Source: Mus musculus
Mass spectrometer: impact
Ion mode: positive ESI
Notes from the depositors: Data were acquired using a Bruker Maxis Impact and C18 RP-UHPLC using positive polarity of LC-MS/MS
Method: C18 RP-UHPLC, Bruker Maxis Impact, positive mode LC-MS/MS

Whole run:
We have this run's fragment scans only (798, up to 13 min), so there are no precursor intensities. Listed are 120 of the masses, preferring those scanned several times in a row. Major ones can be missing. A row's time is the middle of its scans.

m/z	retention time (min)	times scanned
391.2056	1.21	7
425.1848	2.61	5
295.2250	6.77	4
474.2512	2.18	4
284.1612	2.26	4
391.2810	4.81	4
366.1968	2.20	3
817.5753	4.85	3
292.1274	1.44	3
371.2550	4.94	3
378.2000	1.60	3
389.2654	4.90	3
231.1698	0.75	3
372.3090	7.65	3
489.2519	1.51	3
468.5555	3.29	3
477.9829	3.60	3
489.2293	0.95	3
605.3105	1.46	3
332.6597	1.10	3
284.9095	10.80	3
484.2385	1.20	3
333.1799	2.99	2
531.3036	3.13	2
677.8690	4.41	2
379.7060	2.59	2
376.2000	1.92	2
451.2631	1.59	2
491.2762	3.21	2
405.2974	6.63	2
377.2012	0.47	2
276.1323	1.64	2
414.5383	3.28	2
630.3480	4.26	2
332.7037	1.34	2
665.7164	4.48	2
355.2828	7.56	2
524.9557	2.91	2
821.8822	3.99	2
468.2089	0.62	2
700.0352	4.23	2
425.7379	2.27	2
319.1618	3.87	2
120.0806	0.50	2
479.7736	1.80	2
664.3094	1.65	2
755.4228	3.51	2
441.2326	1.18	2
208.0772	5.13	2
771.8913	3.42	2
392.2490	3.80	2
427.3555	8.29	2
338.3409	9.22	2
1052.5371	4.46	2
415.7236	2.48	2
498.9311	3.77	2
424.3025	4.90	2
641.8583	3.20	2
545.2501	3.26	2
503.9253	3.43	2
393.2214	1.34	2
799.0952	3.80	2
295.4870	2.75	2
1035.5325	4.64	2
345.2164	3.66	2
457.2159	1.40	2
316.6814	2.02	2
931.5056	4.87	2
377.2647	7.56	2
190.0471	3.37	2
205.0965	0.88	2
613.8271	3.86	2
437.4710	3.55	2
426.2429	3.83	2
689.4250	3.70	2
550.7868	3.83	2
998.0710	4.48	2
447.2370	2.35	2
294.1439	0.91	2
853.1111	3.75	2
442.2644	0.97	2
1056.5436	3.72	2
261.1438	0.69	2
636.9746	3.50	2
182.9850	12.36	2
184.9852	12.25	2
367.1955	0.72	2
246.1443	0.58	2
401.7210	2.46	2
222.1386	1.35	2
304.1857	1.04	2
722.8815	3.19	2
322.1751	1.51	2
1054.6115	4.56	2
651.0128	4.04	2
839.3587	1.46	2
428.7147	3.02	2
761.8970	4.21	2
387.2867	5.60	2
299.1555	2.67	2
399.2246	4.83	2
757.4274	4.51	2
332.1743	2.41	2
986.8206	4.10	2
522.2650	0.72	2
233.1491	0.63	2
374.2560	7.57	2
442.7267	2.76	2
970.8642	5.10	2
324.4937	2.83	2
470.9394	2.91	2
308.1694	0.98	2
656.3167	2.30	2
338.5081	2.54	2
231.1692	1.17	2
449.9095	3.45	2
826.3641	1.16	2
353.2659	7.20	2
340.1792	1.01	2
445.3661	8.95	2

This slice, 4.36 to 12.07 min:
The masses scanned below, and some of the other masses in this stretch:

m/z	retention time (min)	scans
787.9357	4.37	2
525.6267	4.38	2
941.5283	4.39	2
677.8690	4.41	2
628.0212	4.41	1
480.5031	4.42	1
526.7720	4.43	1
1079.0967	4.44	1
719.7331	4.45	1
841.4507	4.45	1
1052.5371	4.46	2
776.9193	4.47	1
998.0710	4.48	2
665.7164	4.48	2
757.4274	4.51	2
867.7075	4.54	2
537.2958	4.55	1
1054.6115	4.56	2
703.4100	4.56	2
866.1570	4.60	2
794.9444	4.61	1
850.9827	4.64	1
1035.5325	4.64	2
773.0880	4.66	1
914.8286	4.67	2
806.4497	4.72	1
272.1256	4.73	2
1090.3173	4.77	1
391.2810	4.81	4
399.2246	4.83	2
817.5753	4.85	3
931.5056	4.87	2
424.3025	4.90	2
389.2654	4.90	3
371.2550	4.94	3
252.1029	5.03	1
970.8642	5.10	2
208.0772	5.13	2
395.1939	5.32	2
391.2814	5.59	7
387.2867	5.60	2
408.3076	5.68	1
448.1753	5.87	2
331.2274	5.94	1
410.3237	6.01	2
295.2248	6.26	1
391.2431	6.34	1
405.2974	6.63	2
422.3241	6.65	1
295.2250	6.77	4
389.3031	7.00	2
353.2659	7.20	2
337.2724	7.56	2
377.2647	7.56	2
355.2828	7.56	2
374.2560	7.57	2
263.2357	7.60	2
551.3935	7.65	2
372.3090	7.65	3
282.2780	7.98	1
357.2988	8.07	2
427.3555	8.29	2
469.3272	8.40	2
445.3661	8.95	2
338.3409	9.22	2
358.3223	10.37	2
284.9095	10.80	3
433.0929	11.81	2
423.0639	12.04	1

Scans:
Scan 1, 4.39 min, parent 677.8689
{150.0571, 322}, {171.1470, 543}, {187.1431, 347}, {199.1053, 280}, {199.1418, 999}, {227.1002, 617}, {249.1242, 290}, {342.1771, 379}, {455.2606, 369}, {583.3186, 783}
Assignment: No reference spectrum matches. No confident formula.

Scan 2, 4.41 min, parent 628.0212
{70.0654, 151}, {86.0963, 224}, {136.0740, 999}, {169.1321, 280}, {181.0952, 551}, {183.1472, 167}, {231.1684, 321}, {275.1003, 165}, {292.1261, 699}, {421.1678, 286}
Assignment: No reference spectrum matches. No confident formula. Fragments with one fitting formula: 86.0963 C5H12N+, 70.0654 C4H8N+. Often a marker: 86.0963 (leucine or isoleucine immonium), 70.0654 (proline immonium); isomers are possible.

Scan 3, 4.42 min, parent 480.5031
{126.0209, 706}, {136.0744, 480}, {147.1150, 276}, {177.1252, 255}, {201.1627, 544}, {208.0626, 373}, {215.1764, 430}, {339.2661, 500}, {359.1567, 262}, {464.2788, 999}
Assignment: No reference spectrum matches. No confident formula.

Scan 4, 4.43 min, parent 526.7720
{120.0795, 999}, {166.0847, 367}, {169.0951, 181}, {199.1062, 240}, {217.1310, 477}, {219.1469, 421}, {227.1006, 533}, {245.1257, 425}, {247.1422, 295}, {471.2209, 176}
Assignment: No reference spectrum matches. No confident formula.

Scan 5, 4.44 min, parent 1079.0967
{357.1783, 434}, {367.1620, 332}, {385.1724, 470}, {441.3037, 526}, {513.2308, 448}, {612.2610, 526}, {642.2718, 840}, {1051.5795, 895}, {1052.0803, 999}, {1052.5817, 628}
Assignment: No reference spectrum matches. No confident formula. Losses from the precursor: HCN to 1052.0803.

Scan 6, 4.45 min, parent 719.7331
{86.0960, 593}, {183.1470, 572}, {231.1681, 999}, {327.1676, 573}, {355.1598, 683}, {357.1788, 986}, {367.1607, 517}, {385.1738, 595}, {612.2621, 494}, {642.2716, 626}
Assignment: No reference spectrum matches. No confident formula. Fragments with one fitting formula: 86.0960 C5H12N+. Often a marker: 86.0960 (leucine or isoleucine immonium); isomers are possible.

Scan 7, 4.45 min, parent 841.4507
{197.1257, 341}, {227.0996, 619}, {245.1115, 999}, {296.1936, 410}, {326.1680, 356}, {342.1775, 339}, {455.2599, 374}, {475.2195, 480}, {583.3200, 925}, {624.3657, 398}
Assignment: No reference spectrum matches. No confident formula.

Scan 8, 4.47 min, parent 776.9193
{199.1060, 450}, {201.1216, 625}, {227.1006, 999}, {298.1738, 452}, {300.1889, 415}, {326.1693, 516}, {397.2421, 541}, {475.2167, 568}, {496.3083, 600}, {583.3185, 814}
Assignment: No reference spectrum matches. No confident formula.

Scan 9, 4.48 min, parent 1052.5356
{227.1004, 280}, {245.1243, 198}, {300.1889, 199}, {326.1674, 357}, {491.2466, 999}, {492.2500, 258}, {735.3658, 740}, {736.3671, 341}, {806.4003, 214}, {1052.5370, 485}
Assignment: [M+H]+ of C55H73N9O12; a weak lead is CC(NC(=O)C(NC(=O)C(N)Cc1ccccc1)C(C)C)C(=O)N1CCCC1C(=O)NC(Cc1ccccc1)C(=O)N1CCCC1C(=O)NC(CCC(=O)O)C(=O)NC(C(=O)NC(Cc1ccccc1)C(=O)O)C(C)C or something close to it. Estimated probability 0.64. Likely class: Carboxylic acids and derivatives.

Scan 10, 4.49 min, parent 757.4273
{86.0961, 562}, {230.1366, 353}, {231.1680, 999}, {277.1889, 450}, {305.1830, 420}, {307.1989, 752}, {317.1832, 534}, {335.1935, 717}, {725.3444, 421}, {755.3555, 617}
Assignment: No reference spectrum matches. No confident formula. Fragments with one fitting formula: 86.0961 C5H12N+. Often a marker: 86.0961 (leucine or isoleucine immonium); isomers are possible.

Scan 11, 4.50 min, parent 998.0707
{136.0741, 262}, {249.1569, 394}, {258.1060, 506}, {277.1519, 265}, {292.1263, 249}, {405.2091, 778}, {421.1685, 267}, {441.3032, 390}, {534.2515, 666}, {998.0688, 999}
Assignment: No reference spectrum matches. No confident formula.

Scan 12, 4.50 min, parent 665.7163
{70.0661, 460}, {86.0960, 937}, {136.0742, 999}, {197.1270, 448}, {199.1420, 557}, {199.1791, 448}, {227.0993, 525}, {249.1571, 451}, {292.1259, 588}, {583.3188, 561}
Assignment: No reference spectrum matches. No confident formula. Fragments with one fitting formula: 86.0960 C5H12N+, 70.0661 C4H8N+. Often a marker: 86.0960 (leucine or isoleucine immonium), 70.0661 (proline immonium); isomers are possible.

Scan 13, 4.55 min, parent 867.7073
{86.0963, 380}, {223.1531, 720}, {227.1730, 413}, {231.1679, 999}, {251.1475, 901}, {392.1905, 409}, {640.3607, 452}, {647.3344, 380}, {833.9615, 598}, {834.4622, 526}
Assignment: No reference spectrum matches. No confident formula. Fragments with one fitting formula: 86.0963 C5H12N+. Often a marker: 86.0963 (leucine or isoleucine immonium); isomers are possible.

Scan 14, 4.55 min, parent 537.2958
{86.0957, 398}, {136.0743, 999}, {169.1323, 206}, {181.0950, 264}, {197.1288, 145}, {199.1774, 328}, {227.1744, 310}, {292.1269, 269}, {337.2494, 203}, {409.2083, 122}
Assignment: Ion formula probably C25H41N6O7+. The call may need more than this one scan. Estimated probability 0.55.
Peaks: m/z 86.0957 C5H12N+ | m/z 136.0743 C8H10NO+ | m/z 169.1323 C9H17N2O+ | m/z 181.0950 C9H13N2O2+ | m/z 197.1288 C10H17N2O2+ | m/z 227.1744 C12H23N2O2+ | m/z 292.1269 C14H18N3O4+
Ranked candidates for C25H40N6O7 [M+H]+: CCC(C)C(NC(=O)C1CCCN1C(=O)CNC(=O)C1CCCN1)C(=O)NCC(=O)N1CCCC1C(=O)O (13%) | CC(C)CC(NC(=O)C1CCCN1C(=O)CNC(=O)C1CCCN1)C(=O)NCC(=O)N1CCCC1C(=O)O (in silico) (3%) | other (84%)

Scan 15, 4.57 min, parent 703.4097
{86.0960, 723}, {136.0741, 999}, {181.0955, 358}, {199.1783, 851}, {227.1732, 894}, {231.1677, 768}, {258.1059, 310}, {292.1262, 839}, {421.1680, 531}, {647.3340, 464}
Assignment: Ion formula probably C34H60KN6O7+. This ion alone may not settle the call. Estimated probability 0.54.
Peaks: m/z 86.0960 C5H12N+ | m/z 136.0741 C8H10NO+ | m/z 181.0955 C9H13N2O2+ | m/z 199.1783 C11H23N2O+ | m/z 227.1732 C12H23N2O2+ | m/z 231.1677 C11H23N2O3+ | m/z 258.1059 C10H16N3O5+

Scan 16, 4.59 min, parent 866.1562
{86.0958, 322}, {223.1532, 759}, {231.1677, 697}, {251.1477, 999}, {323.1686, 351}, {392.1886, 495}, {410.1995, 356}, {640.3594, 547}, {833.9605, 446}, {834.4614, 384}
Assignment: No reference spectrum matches. No confident formula. Fragments with one fitting formula: 86.0958 C5H12N+. Often a marker: 86.0958 (leucine or isoleucine immonium); isomers are possible.

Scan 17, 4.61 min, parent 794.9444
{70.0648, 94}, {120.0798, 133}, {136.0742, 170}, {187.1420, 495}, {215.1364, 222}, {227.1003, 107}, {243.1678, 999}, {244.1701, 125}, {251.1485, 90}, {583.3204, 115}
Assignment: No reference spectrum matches. No confident formula. Fragments with one fitting formula: 70.0648 C4H8N+.

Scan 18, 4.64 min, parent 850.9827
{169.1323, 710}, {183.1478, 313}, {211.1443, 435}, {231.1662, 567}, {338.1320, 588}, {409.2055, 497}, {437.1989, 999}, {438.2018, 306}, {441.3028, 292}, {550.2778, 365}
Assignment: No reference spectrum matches. No confident formula.

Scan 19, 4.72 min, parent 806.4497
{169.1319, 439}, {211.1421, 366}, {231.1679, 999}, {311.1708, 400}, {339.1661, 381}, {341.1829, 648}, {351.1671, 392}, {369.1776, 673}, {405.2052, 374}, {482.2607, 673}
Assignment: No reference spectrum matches. No confident formula.

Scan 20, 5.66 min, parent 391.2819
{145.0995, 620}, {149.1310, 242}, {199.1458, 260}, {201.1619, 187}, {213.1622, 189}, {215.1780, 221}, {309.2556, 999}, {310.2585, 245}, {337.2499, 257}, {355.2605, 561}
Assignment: [M+H]+, C24H38O4, CC(CCC(=O)O)C1CCC2C3CCC4CC(O)CCC4(C)C3CC(=O)C12C, 12-Ketolithocholic acid [level 2].
Peaks: m/z 145.0995 C11H13+ | m/z 149.1310 C11H17+ | m/z 199.1458 C15H19+ | m/z 201.1619 C15H21+ | m/z 213.1622 C16H21+ | m/z 215.1780 C16H23+ | m/z 309.2556 C23H33+ | m/z 337.2499 C24H33O+ (loss of 3 H2O) | m/z 355.2605 C24H35O2+ (loss of 2 H2O)

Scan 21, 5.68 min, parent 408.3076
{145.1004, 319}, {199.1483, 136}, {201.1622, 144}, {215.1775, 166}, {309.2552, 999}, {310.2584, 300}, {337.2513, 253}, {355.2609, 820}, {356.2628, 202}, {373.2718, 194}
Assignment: Comes out with scan 20, and the two masses fit one molecule, C24H38O4, as [M+H]+ there and [M+NH4]+ here. [M+NH4]+ of C24H38O4; best candidate, uncertain: 12-Ketolithocholic acid, CC(CCC(=O)O)C1CCC2C3CCC4CC(O)CCC4(C)C3CC(=O)C12C. Estimated probability 0.57.
Peaks: m/z 145.1004 C11H13+ | m/z 199.1483 C15H19+ | m/z 201.1622 C15H21+ | m/z 215.1775 C16H23+ | m/z 309.2552 C23H33+ | m/z 337.2513 C24H33O+ | m/z 355.2609 C24H35O2+ (loss of 2 H2O + NH3) | m/z 373.2718 C24H37O3+ (loss of H2O + NH3)
Ranked candidates for C24H38O4 [M+NH4]+: 12-Ketolithocholic acid, CC(CCC(=O)O)C1CCC2C3CCC4CC(O)CCC4(C)C3CC(=O)C12C (57%) | 7beta-Hydroxy-12-oxo-5beta-cholan-24-oic Acid, CC(CCC(=O)O)C1CCC2C3C(O)CC4CCCCC4(C)C3CC(=O)C12C (7%) | 3a,7k-chenodeoxy-cholic-acid, CC(CCC(=O)O)C1CCC2C3C(=O)CC4CC(O)CCC4(C)C3CCC12C (6%) | other (30%)

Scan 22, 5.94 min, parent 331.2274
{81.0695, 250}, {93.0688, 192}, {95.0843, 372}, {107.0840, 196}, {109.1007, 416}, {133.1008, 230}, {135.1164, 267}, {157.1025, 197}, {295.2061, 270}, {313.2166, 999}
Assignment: Ion C18H35O3S+, likely [M+H]+ of C18H34O3S; structure open. Estimated probability 0.75.
Peaks: m/z 81.0695 C6H9+ | m/z 93.0688 C7H9+ | m/z 95.0843 C7H11+ | m/z 107.0840 C8H11+ | m/z 109.1007 C8H13+ | m/z 133.1008 C10H13+ | m/z 135.1164 C10H15+ | m/z 157.1025 C9H17S+ | m/z 295.2061 C18H31OS+ (loss of 2 H2O) | m/z 313.2166 C18H33O2S+ (loss of H2O)
Ranked candidates for C18H34O3S [M+H]+: O=C(O)CCCCCCCC1CCC(CCCCCCO)S1 (in silico) (7%) | 8-[3-[(2R)-2-hydroxyoctyl]thiiran-2-yl]octanoic acid, CCCCCCC(O)CC1SC1CCCCCCCC(=O)O (4%) | other (89%)

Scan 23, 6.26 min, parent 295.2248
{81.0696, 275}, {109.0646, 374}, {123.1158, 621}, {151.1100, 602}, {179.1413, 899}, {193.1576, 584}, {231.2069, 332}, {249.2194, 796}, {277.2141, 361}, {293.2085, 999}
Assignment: Ion formula C18H31O3+; adduct and structure open. Estimated probability 1.00.
Peaks: m/z 81.0696 C6H9+ | m/z 109.0646 C7H9O+ | m/z 123.1158 C9H15+ | m/z 151.1100 C10H15O+ | m/z 179.1413 C12H19O+ | m/z 193.1576 C13H21O+ | m/z 231.2069 C17H27+ (loss of CH2O2 + H2O) | m/z 249.2194 C17H29O+ (loss of CH2O2) | m/z 277.2141 C18H29O2+ (loss of H2O)

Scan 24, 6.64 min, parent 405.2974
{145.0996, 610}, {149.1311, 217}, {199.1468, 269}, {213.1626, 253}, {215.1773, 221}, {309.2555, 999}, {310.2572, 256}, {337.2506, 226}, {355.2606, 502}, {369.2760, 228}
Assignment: [M+H]+ of methyl (3alpha)-3-hydroxy-12-oxocholan-24-oate (C25H40O4); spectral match. COC(=O)CCC(C)C1CCC2C3CCC4CC(O)CCC4(C)C3CC(=O)C12C No standard was run, so an isomer is possible. (Lipids and lipid-like molecules / Steroids and steroid derivatives).
Peaks: m/z 145.0996 C11H13+ | m/z 149.1311 C11H17+ | m/z 199.1468 C15H19+ | m/z 213.1626 C16H21+ | m/z 215.1773 C16H23+ | m/z 309.2555 C23H33+ | m/z 337.2506 C24H33O+ | m/z 355.2606 C24H35O2+ | m/z 369.2760 C25H37O2+ (loss of 2 H2O)

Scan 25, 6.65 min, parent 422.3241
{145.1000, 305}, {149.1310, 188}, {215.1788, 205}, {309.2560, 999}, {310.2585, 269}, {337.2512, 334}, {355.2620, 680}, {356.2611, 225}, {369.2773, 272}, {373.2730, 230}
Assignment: Appears at about the same time as scan 24, and together they fit one molecule, C25H40O4, as [M+H]+ there and [M+NH4]+ here. [M+NH4]+ of C25H40O4; probably methyl (3alpha)-3-hydroxy-12-oxocholan-24-oate, COC(=O)CCC(C)C1CCC2C3CCC4CC(O)CCC4(C)C3CC(=O)C12C or a near isomer. Estimated probability 0.88. Likely class: Steroids and steroid derivatives.
Peaks: m/z 145.1000 C11H13+ | m/z 149.1310 C11H17+ | m/z 215.1788 C16H23+ | m/z 309.2560 C23H33+ | m/z 337.2512 C24H33O+ | m/z 355.2620 C24H35O2+ | m/z 369.2773 C25H37O2+ (loss of 2 H2O + NH3) | m/z 373.2730 C24H37O3+
Ranked candidates for C25H40O4 [M+NH4]+: methyl (3alpha)-3-hydroxy-12-oxocholan-24-oate, COC(=O)CCC(C)C1CCC2C3CCC4CC(O)CCC4(C)C3CC(=O)C12C (35%) | COC1CCC2(C)C(CCC3C2CC(=O)C2(C)C(C(C)CCC(=O)O)CCC32)C1 (9%) | COC(=O)CCC(C)C1CCC2C3CCC4CCCCC4(C)C3C(O)C(=O)C12C (3%) | other (53%)

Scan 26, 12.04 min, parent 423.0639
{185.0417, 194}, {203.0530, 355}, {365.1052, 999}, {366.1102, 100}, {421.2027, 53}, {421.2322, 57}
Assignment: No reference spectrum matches. Candidate ion formulas, none certain: C14H21ClNaO11+, score 0.11.

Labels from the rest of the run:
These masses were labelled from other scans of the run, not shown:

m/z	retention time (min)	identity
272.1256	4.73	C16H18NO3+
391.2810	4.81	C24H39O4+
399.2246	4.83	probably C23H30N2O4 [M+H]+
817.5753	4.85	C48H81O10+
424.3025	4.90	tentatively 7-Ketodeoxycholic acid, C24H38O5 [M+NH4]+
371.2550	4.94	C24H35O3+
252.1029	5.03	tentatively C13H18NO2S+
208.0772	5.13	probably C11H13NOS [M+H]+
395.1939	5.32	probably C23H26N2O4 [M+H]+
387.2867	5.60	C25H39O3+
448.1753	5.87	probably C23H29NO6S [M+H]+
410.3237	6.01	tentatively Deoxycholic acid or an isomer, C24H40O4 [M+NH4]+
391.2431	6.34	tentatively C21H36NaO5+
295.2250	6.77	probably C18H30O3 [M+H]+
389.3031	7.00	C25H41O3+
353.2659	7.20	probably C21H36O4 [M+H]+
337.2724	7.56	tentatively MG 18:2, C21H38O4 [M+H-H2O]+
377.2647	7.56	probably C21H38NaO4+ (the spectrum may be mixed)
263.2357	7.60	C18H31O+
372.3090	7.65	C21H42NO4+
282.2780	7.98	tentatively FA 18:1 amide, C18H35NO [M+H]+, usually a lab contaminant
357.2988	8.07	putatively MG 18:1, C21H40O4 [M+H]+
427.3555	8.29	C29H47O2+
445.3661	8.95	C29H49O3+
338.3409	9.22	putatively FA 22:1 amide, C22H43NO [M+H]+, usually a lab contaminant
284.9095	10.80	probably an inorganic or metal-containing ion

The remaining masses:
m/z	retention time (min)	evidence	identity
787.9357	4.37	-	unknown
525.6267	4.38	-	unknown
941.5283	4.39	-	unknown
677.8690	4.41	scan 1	unknown
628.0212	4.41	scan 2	unknown
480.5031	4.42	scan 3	unknown
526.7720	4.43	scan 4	unknown
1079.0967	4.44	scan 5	unknown
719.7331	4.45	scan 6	unknown
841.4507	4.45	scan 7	unknown
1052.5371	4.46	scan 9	tentatively CC(NC(=O)C(NC(=O)C(N)Cc1ccccc1)C(C)C)C(=O)N1CCCC1C(=O)NC(Cc1ccccc1)C(=O)N1CCCC1C(=O)NC(CCC(=O)O)C(=O)NC(C(=O)NC(Cc1ccccc1)C(=O)O)C(C)C or an isomer, C55H73N9O12 [M+H]+
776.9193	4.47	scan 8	unknown
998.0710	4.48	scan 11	unknown
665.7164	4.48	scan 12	unknown
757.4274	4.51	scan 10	unknown
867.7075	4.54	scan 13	unknown
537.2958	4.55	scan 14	tentatively C25H41N6O7+
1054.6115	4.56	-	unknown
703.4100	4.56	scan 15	tentatively C34H60KN6O7+
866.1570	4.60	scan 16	unknown
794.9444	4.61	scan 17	unknown
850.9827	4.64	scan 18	unknown
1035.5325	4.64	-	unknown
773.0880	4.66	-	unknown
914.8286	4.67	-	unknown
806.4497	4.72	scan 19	unknown
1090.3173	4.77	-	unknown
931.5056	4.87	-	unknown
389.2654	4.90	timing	probably [M+H-H2O]+ of the molecule that gives 424.3025 (tentatively 7-Ketodeoxycholic acid)
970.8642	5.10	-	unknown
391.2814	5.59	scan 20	putatively 12-Ketolithocholic acid, C24H38O4 [M+H]+
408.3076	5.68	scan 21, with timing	probably [M+NH4]+ of the molecule that gives 391.2814 (putatively 12-Ketolithocholic acid)
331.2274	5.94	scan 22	probably C18H34O3S [M+H]+
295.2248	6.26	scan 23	C18H31O3+
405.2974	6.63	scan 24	putatively methyl (3alpha)-3-hydroxy-12-oxocholan-24-oate, C25H40O4 [M+H]+
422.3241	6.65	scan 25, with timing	probably [M+NH4]+ of the molecule that gives 405.2974 (C25H40O4)
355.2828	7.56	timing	probably [M+H]+ of the molecule that gives 337.2724 (tentatively MG 18:2)
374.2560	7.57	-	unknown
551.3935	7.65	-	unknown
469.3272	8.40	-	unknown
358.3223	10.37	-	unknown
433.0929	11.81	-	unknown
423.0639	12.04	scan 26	unknown

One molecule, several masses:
- At 4.90 min, 2 masses probably come from one molecule, tentatively 7-Ketodeoxycholic acid (C24H38O5): 424.3025 [M+NH4]+ and 389.2654 [M+H-H2O]+.
- At 5.59 min, 2 masses probably come from one molecule, putatively 12-Ketolithocholic acid (C24H38O4): 391.2814 [M+H]+ and 408.3076 [M+NH4]+.
- At 6.63 min, 2 masses probably come from one molecule, putatively methyl (3alpha)-3-hydroxy-12-oxocholan-24-oate (C25H40O4): 405.2974 [M+H]+ and 422.3241 [M+NH4]+.
- At 7.56 min, 2 masses probably come from one molecule, tentatively MG 18:2 (C21H38O4): 337.2724 [M+H-H2O]+ and 355.2828 [M+H]+.